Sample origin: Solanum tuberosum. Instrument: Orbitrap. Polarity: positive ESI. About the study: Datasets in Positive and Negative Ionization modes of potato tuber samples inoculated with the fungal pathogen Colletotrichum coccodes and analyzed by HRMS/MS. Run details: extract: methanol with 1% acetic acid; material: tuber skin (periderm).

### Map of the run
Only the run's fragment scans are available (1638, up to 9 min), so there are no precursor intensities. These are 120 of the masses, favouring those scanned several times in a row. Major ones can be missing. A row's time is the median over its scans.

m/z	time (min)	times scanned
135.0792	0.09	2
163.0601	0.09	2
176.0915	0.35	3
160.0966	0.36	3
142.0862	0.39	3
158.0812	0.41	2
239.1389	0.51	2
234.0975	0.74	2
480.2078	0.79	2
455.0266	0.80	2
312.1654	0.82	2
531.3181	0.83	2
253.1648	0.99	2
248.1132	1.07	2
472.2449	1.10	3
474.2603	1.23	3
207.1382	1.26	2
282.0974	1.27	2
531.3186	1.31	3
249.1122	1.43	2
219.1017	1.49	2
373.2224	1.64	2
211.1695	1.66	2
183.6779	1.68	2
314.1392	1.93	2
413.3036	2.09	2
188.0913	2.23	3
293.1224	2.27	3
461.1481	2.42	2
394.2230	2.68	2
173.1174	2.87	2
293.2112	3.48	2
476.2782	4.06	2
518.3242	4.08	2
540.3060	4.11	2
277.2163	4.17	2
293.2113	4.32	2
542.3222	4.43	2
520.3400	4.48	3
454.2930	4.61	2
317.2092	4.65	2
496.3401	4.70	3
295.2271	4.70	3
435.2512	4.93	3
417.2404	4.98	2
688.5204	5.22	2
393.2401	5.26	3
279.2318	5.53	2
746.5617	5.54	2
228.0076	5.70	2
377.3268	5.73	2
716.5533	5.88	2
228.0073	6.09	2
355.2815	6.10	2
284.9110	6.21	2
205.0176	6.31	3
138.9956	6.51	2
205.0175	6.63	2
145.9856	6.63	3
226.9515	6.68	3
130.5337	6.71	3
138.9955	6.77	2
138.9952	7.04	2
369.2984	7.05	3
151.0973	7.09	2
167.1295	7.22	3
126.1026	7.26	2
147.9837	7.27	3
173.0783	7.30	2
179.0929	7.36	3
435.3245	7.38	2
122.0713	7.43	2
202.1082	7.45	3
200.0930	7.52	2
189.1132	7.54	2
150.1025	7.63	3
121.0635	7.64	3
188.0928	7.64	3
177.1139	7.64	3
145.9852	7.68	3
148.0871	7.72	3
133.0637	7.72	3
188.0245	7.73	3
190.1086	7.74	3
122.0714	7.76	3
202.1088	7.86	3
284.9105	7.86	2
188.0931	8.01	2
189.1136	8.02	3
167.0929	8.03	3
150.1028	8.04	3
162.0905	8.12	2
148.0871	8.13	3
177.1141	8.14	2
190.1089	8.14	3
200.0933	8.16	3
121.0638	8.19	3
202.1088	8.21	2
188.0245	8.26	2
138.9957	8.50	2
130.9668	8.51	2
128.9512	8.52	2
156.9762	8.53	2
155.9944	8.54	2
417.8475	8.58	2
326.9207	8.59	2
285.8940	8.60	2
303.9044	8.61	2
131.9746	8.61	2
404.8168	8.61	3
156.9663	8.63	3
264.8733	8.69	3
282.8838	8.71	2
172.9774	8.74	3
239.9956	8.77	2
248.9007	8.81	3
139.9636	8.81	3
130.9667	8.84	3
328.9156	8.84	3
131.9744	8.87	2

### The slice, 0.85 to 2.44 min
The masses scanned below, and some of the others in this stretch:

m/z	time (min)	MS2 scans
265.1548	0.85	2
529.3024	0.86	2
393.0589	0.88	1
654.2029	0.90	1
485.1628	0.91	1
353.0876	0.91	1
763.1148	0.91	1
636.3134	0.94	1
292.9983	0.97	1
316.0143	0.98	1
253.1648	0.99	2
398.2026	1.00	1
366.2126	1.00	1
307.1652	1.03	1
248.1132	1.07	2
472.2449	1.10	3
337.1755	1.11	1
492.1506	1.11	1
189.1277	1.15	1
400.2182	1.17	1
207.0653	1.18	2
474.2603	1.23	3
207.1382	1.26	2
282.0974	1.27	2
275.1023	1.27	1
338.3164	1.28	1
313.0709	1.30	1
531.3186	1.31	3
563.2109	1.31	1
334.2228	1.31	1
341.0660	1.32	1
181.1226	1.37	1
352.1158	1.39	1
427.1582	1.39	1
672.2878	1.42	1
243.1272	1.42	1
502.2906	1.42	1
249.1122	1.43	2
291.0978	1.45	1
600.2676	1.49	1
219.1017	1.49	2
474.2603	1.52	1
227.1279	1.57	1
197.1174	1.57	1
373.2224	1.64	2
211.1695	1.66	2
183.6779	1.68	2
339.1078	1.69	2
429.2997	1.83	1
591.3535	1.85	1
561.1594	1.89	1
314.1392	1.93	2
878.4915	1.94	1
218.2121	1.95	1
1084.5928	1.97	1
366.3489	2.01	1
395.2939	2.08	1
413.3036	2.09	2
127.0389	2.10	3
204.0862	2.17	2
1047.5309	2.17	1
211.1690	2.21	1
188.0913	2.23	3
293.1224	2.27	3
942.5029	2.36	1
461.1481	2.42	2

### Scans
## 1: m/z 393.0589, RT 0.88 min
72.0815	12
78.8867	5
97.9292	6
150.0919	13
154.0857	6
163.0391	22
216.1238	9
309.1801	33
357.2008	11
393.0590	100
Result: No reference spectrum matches. Formula: undetermined. Low-mass fragments fit 150.0919 C9H12NO+, 72.0815 C4H10N+.

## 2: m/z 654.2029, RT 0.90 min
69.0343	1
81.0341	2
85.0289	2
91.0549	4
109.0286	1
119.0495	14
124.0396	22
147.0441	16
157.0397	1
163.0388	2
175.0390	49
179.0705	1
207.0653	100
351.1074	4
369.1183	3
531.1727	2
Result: Tentative composition C29H36NO16+.
Fragment ions:
91.0549 C7H7+
119.0495 C8H7O+
124.0396 C6H6NO2+
147.0441 C9H7O2+
175.0390 C10H7O3+
207.0653 C11H11O4+

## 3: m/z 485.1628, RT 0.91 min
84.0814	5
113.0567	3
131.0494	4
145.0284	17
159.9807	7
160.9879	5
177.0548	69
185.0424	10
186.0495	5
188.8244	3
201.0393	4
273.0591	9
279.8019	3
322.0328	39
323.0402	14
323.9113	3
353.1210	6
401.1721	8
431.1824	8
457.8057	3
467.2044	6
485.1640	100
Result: Ion C20H30NaO12+, likely [M+Na]+ of C20H30O12; structure open. This ion alone may not settle the call.
Fragment ions:
113.0567 C4H10NaO2+
131.0494 C9H7O+
145.0284 C9H5O2+
177.0548 C10H9O3+
185.0424 C6H10NaO5+
201.0393 C8H9O6+
273.0591 C9H14NaO8+
353.1210 C15H22NaO8+
485.1640 precursor

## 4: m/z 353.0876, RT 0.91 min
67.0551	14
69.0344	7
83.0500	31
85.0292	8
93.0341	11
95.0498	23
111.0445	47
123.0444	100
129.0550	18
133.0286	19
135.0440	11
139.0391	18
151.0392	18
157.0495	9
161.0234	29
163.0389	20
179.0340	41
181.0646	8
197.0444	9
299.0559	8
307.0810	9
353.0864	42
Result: Ion C16H17O9+, likely [M+H]+ of C16H16O9; structure open.
Fragment ions:
67.0551 C5H7+
69.0344 C4H5O+
83.0500 C5H7O+
85.0292 C4H5O2+
93.0341 C6H5O+
95.0498 C6H7O+
111.0445 C6H7O2+
123.0444 C7H7O2+
129.0550 C6H9O3+
133.0286 C8H5O2+
135.0440 C8H7O2+
139.0391 C7H7O3+
151.0392 C8H7O3+
157.0495 C7H9O4+
161.0234 C9H5O3+
163.0389 C9H7O3+
179.0340 C9H7O4+
181.0646 C13H9O+
197.0444 C9H9O5+
299.0559 C16H11O6+ (3 H2O lost)
307.0810 C15H15O7+ (CH2O2 lost)
353.0864 precursor
Possible structures for C16H16O9 [M+H]+ (probability):
Chlorogenoquinone (Not validated), O=C(C=CC1=CC(=O)C(=O)C=C1)OC1CC(O)(C(=O)O)CC(O)C1O 0.30
other 0.70

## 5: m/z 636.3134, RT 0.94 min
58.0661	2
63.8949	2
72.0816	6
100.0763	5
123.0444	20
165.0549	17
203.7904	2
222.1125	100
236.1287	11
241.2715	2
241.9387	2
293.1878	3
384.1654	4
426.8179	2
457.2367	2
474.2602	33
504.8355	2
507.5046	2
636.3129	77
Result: [M+H]+ of C31H45N3O11; a weak lead is O=C(CCc1ccc(O)c(O)c1)NCCCCNCCCNC(=O)CCc1ccc(O)c(OC2OC(CO)C(O)C(O)C2O)c1 or something close to it. Class: Phenols.
Fragment ions:
72.0816 C4H10N+
100.0763 C5H10NO+
123.0444 C7H7O2+
165.0549 C9H9O3+
222.1125 C12H16NO3+
236.1287 C13H18NO3+
474.2602 C25H36N3O6+
636.3129 precursor
Possible structures for C31H45N3O11 [M+H]+ (probability):
O=C(CCc1ccc(O)c(O)c1)NCCCCNCCCNC(=O)CCc1ccc(O)c(OC2OC(CO)C(O)C(O)C2O)c1 0.10
other 0.90

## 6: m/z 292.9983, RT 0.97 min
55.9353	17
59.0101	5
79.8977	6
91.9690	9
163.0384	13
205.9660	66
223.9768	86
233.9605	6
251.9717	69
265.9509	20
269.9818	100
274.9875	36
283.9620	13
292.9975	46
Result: Likely inorganic or metal-containing ion.

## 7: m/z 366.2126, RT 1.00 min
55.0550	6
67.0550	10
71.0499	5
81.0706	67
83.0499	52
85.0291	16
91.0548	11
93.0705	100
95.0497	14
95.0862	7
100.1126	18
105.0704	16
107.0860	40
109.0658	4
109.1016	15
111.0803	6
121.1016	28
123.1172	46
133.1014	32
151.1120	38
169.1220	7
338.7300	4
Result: Composition C16H32NO8+; not identified further.
Fragment ions:
55.0550 C4H7+
67.0550 C5H7+
71.0499 C4H7O+
81.0706 C6H9+
83.0499 C5H7O+
85.0291 C4H5O2+
91.0548 C7H7+
93.0705 C7H9+
95.0497 C6H7O+
95.0862 C7H11+
105.0704 C8H9+
107.0860 C8H11+
109.0658 C7H9O+
109.1016 C8H13+
111.0803 C7H11O+
121.1016 C9H13+
123.1172 C9H15+
133.1014 C10H13+
151.1120 C10H15O+
169.1220 C10H17O2+

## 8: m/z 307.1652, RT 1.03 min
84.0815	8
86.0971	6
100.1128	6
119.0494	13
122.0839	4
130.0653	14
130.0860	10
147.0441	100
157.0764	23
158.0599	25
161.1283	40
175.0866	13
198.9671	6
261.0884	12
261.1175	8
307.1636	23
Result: Ion C16H23N2O4+, likely [M+H]+ of C16H22N2O4; structure open.
Fragment ions:
84.0815 C5H10N+
86.0971 C5H12N+
100.1128 C6H14N+
119.0494 C8H7O+
130.0653 C9H8N+
130.0860 C6H12NO2+
147.0441 C9H7O2+
157.0764 C10H9N2+
158.0599 C10H8NO+
161.1283 C7H17N2O2+
175.0866 C10H11N2O+
307.1636 precursor

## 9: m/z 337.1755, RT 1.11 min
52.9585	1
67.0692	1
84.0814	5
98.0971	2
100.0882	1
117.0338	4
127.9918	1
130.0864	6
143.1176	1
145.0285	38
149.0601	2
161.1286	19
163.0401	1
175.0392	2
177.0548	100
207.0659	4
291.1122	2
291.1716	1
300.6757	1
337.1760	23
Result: Ion C17H25N2O5+, likely [M+H]+ of C17H24N2O5; structure open.
Fragment ions:
84.0814 C5H10N+
117.0338 C8H5O+
130.0864 C6H12NO2+
145.0285 C9H5O2+
161.1286 C7H17N2O2+
177.0548 C10H9O3+
207.0659 C11H11O4+
337.1760 precursor
Possible structures for C17H24N2O5 [M+H]+ (probability):
CNC(CCCCNC(=O)C=Cc1ccc(O)c(OC)c1)C(=O)O (in silico) 0.09
CNCCCCC(NC(=O)C=Cc1ccc(O)c(OC)c1)C(=O)O (in silico) 0.06
other 0.85

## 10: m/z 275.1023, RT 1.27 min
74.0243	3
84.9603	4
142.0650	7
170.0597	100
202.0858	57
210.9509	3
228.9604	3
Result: Ion C14H15N2O4+, likely [M+H]+ of C14H14N2O4; structure open. Class: Harmala alkaloids.
Fragment ions:
142.0650 C10H8N+
170.0597 C11H8NO+
202.0858 C12H12NO2+ (C2H3NO2 lost)
Possible structures for C14H14N2O4 [M+H]+ (probability):
COC(=O)C1NC(C(=O)O)Cc2c1[nH]c1ccccc21 (in silico) 0.19
other 0.81

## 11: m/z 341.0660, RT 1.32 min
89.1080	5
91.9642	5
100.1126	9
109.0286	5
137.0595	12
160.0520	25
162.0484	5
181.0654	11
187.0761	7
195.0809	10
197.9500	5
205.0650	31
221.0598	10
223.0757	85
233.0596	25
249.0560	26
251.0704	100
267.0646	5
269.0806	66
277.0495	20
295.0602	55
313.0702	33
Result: Composition C18H13O7+; not identified further. Class: Naphthalenes.
Fragment ions:
109.0286 C6H5O2+
160.0520 C10H8O2+•
181.0654 C13H9O+
195.0809 C14H11O+
205.0650 C15H9O+
221.0598 C15H9O2+
223.0757 C15H11O2+
233.0596 C16H9O2+
249.0560 C16H9O3+ (C2H4O4 lost)
251.0704 C16H11O3+ (C2H2O4 lost)
267.0646 C16H11O4+ (C2H2O3 lost)
269.0806 C16H13O4+ (C2O3 lost)
277.0495 C17H9O4+ (CH2O2 + H2O lost)
295.0602 C17H11O5+ (CH2O2 lost)
313.0702 C17H13O6+ (CO lost)

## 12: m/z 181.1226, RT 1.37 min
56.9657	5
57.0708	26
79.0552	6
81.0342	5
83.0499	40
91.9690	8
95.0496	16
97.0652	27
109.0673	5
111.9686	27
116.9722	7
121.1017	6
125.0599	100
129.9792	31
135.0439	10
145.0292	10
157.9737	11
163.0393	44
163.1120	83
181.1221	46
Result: Composition C11H17O2+; not identified further.
Fragment ions:
57.0708 C4H9+
79.0552 C6H7+
81.0342 C5H5O+
83.0499 C5H7O+ (C6H10O lost)
95.0496 C6H7O+ (C5H10O lost)
97.0652 C6H9O+ (C5H8O lost)
121.1017 C9H13+ (C2H4O2 lost)
125.0599 C7H9O2+ (C4H8 lost)
163.1120 C11H15O+ (H2O lost)
181.1221 precursor

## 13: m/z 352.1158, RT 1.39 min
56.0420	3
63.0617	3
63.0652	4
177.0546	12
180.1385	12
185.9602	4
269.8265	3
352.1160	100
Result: Tentative composition C18H19NNaO5+. A better scan would help confirm this.

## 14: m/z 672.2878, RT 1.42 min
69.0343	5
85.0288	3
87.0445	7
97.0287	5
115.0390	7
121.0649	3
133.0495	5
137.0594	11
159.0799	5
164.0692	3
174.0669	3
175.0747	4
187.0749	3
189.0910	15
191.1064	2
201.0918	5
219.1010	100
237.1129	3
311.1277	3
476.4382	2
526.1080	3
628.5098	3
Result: Ion C31H46NO15+, likely [M+NH4]+ of C31H42O15; structure open.
Fragment ions:
69.0343 C4H5O+
87.0445 C4H7O2+
97.0287 C5H5O2+
115.0390 C5H7O3+
133.0495 C5H9O4+
137.0594 C8H9O2+
159.0799 C11H11O+
189.0910 C12H13O2+
201.0918 C13H13O2+
219.1010 C13H15O3+
Possible structures for C31H42O15 [M+NH4]+ (probability):
COc1cc(C2c3cc(O)c(OC)cc3CC(CO)C2COC2OC(CO)C(O)C(O)C2OC2OCC(O)(CO)C2O)ccc1O 0.06
COc1cc(C2c3cc(O)c(OC)cc3CC(CO)C2COC2OC(COC3OCC(O)(CO)C3O)C(O)C(O)C2O)ccc1O (in silico) 0.05
other 0.89

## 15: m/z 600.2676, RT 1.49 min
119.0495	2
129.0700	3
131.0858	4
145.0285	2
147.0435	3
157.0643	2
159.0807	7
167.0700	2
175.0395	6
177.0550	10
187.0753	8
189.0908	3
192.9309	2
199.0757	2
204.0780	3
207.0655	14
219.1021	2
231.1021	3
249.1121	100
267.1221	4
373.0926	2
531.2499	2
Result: Tentative: Lyoniresinol 9'-glucoside (C28H38O13, [M+NH4]+), COc1cc(C2c3c(cc(OC)c(O)c3OC)CC(CO)C2COC2OC(CO)C(O)C(O)C2O)cc(OC)c1O, or a close isomer. The isomer COc1cc(C2c3cc(OC)c(OC4OC(CO)C(O)C(O)C4O)c(OC)c3CC(CO)C2CO)cc(OC)c1O fits about as well.
Fragment ions:
129.0700 C10H9+
131.0858 C10H11+
159.0807 C11H11O+
167.0700 C9H11O3+
187.0753 C12H11O2+
189.0908 C12H13O2+
199.0757 C13H11O2+
219.1021 C13H15O3+
231.1021 C14H15O3+
249.1121 C14H17O4+
267.1221 C14H19O5+

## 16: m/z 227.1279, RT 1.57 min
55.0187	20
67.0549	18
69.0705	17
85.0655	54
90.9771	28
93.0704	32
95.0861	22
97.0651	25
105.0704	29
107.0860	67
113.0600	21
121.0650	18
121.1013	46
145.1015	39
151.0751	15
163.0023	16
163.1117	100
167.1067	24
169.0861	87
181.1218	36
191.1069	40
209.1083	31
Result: Ion C12H19O4+, likely [M+H]+ of C12H18O4; structure open.
Fragment ions:
55.0187 C3H3O+
67.0549 C5H7+
69.0705 C5H9+
85.0655 C5H9O+
93.0704 C7H9+
95.0861 C7H11+
97.0651 C6H9O+
105.0704 C8H9+
107.0860 C8H11+
113.0600 C6H9O2+
121.0650 C8H9O+
121.1013 C9H13+
145.1015 C11H13+
151.0751 C9H11O2+ (C3H8O2 lost)
163.1117 C11H15O+ (CH2O2 + H2O lost)
167.1067 C10H15O2+ (C2H4O2 lost)
169.0861 C9H13O3+ (C3H6O lost)
181.1218 C11H17O2+ (CH2O2 lost)
191.1069 C12H15O2+ (2 H2O lost)

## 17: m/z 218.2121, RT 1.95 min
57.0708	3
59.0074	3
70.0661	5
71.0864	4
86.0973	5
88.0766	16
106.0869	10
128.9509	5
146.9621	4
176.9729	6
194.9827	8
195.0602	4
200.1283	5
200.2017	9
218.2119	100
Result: Composition C12H28NO2+; not identified further. Class: Fatty Acyls.
Fragment ions:
57.0708 C4H9+
71.0864 C5H11+
200.2017 C12H26NO+ (H2O lost)
218.2119 precursor

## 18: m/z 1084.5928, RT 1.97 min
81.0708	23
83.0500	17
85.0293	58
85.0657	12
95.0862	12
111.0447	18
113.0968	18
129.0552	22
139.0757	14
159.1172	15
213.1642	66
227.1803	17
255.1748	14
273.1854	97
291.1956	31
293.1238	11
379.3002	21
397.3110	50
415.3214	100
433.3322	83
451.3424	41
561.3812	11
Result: Ion C51H90NO23+, likely [M+NH4]+ of C51H86O23; structure open.
Fragment ions:
81.0708 C6H9+
83.0500 C5H7O+
85.0293 C4H5O2+
85.0657 C5H9O+
95.0862 C7H11+
111.0447 C6H7O2+
113.0968 C7H13O+
129.0552 C6H9O3+
139.0757 C8H11O2+
159.1172 C12H15+
213.1642 C16H21+
227.1803 C17H23+
255.1748 C18H23O+
273.1854 C18H25O2+
291.1956 C18H27O3+
293.1238 C12H21O8+
379.3002 C27H39O+
397.3110 C27H41O2+
415.3214 C27H43O3+
433.3322 C27H45O4+
451.3424 C27H47O5+

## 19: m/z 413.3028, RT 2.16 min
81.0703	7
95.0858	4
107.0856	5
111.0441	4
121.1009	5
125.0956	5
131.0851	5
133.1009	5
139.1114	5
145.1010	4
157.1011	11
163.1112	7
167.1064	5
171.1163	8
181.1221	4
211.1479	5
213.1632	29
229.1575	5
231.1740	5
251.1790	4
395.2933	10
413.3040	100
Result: Composition C27H41O3+; not identified further.
Fragment ions:
81.0703 C6H9+
95.0858 C7H11+
107.0856 C8H11+
111.0441 C6H7O2+
121.1009 C9H13+
125.0956 C8H13O+
131.0851 C10H11+
133.1009 C10H13+
139.1114 C9H15O+
145.1010 C11H13+
157.1011 C12H13+
163.1112 C11H15O+
167.1064 C10H15O2+
171.1163 C13H15+
181.1221 C11H17O2+
211.1479 C16H19+
213.1632 C16H21+
231.1740 C16H23O+
251.1790 C19H23+
395.2933 C27H39O2+ (H2O lost)
413.3040 precursor

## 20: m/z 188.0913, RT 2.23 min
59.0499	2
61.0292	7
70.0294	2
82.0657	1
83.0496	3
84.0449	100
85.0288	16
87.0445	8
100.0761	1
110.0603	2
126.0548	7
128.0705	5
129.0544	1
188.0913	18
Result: Composition C8H14NO4+; not identified further.
Fragment ions:
61.0292 C2H5O2+
84.0449 C4H6NO+
85.0288 C4H5O2+
87.0445 C4H7O2+
126.0548 C6H8NO2+ (C2H6O2 lost)
128.0705 C6H10NO2+ (C2H4O2 lost)
188.0913 precursor
Possible structures for C8H15NO5 [M+H-H2O]+ (probability):
2-(Acetylamino)-2,6-Dideoxy-Alpha-Galactopyranose, CC(=O)NC1C(O)OC(C)C(O)C1O 0.44
N-(3,4,5-trihydroxy-6-methyloxan-2-yl)acetamide, CC(=O)NC1OC(C)C(O)C(O)C1O 0.05
other 0.51

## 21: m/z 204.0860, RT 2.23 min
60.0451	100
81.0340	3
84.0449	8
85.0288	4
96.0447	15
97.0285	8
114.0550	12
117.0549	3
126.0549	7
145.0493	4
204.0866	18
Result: Composition C8H14NO5+; not identified further.
Fragment ions:
60.0451 C2H6NO+
84.0449 C4H6NO+
96.0447 C5H6NO+
97.0285 C5H5O2+
114.0550 C5H8NO2+ (C3H6O3 lost)
126.0549 C6H8NO2+ (C2H6O3 lost)
204.0866 precursor
Possible structures for C8H15NO6 [M+H-H2O]+ (probability):
N-Acetyl-glucopyranosylamine, CC(=O)NC1OC(CO)C(O)C(O)C1O 0.13
other 0.87

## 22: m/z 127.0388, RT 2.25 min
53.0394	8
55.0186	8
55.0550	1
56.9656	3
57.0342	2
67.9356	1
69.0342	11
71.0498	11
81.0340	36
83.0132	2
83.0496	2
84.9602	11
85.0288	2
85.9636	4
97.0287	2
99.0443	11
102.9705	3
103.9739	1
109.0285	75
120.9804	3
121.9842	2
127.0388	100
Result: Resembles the [M+H]+ spectrum of a known compound (Cc1cc(O)c(C)o1, m/z 113.0597); the precursor differs by +O -H2. Ion C6H7O3+, neutral C6H6O3. The link is tentative.
Fragment ions:
55.0186 C3H3O+ (C3H4O2 lost)
57.0342 C3H5O+ (C3H2O2 lost)
69.0342 C4H5O+ (C2H2O2 lost)
71.0498 C4H7O+ (C2O2 lost)
81.0340 C5H5O+ (CH2O2 lost)
83.0132 C4H3O2+ (C2H4O lost)
85.0288 C4H5O2+ (C2H2O lost)
99.0443 C5H7O2+ (CO lost)
109.0285 C6H5O2+ (H2O lost)
127.0388 precursor

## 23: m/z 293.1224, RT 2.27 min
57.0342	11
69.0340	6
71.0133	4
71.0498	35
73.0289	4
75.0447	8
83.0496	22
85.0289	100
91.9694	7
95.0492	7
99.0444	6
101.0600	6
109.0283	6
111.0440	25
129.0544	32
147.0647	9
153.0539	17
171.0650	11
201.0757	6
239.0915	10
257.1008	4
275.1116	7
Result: Composition C12H21O8+; not identified further.
Fragment ions:
57.0342 C3H5O+
69.0340 C4H5O+
71.0133 C3H3O2+
71.0498 C4H7O+
73.0289 C3H5O2+
75.0447 C3H7O2+
83.0496 C5H7O+
85.0289 C4H5O2+
95.0492 C6H7O+
99.0444 C5H7O2+
101.0600 C5H9O2+
109.0283 C6H5O2+
111.0440 C6H7O2+
129.0544 C6H9O3+
147.0647 C6H11O4+
153.0539 C8H9O3+
171.0650 C8H11O4+
201.0757 C9H13O5+ (C3H8O3 lost)
239.0915 C12H15O5+ (3 H2O lost)
275.1116 C12H19O7+ (H2O lost)

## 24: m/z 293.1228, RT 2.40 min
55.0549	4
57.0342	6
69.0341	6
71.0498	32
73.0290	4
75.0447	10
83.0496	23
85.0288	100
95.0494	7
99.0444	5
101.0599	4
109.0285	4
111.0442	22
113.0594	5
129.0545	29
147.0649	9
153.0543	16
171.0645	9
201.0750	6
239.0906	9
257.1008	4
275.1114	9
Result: Composition C12H21O8+; not identified further.
Fragment ions:
57.0342 C3H5O+
69.0341 C4H5O+
71.0498 C4H7O+
75.0447 C3H7O2+
83.0496 C5H7O+
85.0288 C4H5O2+
95.0494 C6H7O+
99.0444 C5H7O2+
109.0285 C6H5O2+
111.0442 C6H7O2+
113.0594 C6H9O2+
129.0545 C6H9O3+
147.0649 C6H11O4+
153.0543 C8H9O3+
171.0645 C8H11O4+
201.0750 C9H13O5+ (C3H8O3 lost)
239.0906 C12H15O5+ (3 H2O lost)
275.1114 C12H19O7+ (H2O lost)

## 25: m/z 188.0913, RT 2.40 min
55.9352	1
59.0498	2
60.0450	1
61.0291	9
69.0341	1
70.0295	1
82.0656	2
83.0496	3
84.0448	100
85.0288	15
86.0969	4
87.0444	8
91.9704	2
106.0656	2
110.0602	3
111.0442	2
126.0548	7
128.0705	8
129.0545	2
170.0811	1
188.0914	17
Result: Composition C8H14NO4+; not identified further.
Fragment ions:
61.0291 C2H5O2+
84.0448 C4H6NO+
85.0288 C4H5O2+
87.0444 C4H7O2+
126.0548 C6H8NO2+ (C2H6O2 lost)
128.0705 C6H10NO2+ (C2H4O2 lost)
188.0914 precursor

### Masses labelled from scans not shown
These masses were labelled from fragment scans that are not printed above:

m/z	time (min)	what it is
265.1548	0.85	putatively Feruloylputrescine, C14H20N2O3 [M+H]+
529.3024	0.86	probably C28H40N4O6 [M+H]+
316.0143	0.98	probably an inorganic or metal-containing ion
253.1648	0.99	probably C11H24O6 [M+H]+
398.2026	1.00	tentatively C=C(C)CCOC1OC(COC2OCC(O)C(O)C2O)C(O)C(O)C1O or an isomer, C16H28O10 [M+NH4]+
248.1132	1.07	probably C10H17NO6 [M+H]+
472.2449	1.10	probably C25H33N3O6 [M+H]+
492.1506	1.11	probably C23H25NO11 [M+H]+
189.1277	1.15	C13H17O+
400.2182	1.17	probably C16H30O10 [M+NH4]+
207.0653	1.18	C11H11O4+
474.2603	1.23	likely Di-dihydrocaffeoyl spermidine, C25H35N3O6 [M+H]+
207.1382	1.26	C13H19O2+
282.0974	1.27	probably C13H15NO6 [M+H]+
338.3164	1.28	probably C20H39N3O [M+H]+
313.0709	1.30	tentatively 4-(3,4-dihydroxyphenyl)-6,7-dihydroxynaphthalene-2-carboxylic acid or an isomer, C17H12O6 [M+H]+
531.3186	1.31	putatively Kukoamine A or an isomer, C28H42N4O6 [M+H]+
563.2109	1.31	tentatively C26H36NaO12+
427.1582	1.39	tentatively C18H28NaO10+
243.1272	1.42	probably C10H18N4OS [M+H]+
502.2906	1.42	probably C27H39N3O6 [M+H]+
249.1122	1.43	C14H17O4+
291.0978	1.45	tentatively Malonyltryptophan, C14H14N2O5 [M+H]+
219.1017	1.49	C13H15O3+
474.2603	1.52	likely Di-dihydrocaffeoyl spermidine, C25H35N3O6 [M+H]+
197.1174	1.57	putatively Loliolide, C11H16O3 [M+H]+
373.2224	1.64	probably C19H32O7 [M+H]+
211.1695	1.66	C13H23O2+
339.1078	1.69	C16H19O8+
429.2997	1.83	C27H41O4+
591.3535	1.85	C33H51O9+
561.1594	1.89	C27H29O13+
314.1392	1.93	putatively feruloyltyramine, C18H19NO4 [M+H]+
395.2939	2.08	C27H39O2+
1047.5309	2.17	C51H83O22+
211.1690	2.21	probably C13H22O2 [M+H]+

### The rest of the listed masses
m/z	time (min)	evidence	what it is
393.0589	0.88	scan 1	unlabelled
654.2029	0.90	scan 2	tentatively C29H36NO16+
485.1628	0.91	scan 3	probably C20H30O12 [M+Na]+
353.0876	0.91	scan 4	probably C16H16O9 [M+H]+
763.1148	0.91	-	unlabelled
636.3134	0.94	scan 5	tentatively O=C(CCc1ccc(O)c(O)c1)NCCCCNCCCNC(=O)CCc1ccc(O)c(OC2OC(CO)C(O)C(O)C2O)c1 or an isomer, C31H45N3O11 [M+H]+
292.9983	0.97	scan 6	probably an inorganic or metal-containing ion
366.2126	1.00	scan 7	C16H32NO8+
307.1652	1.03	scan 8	probably C16H22N2O4 [M+H]+
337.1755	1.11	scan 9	probably C17H24N2O5 [M+H]+
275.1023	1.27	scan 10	probably C14H14N2O4 [M+H]+
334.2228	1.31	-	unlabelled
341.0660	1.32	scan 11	C18H13O7+
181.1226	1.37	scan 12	C11H17O2+
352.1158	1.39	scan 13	tentatively C18H19NNaO5+
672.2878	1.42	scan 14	probably C31H42O15 [M+NH4]+
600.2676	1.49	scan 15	tentatively Lyoniresinol 9'-glucoside or an isomer, C28H38O13 [M+NH4]+
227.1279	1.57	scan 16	probably C12H18O4 [M+H]+
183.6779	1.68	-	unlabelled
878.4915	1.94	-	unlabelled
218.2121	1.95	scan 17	C12H28NO2+
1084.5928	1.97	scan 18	probably C51H86O23 [M+NH4]+
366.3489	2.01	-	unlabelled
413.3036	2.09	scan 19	C27H41O3+
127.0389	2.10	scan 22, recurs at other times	probably C6H6O3 [M+H]+ (perhaps background, or a peak's tail)
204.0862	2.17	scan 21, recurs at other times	C8H14NO5+ (perhaps background, or a peak's tail)
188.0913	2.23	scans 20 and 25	C8H14NO4+
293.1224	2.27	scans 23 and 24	C12H21O8+
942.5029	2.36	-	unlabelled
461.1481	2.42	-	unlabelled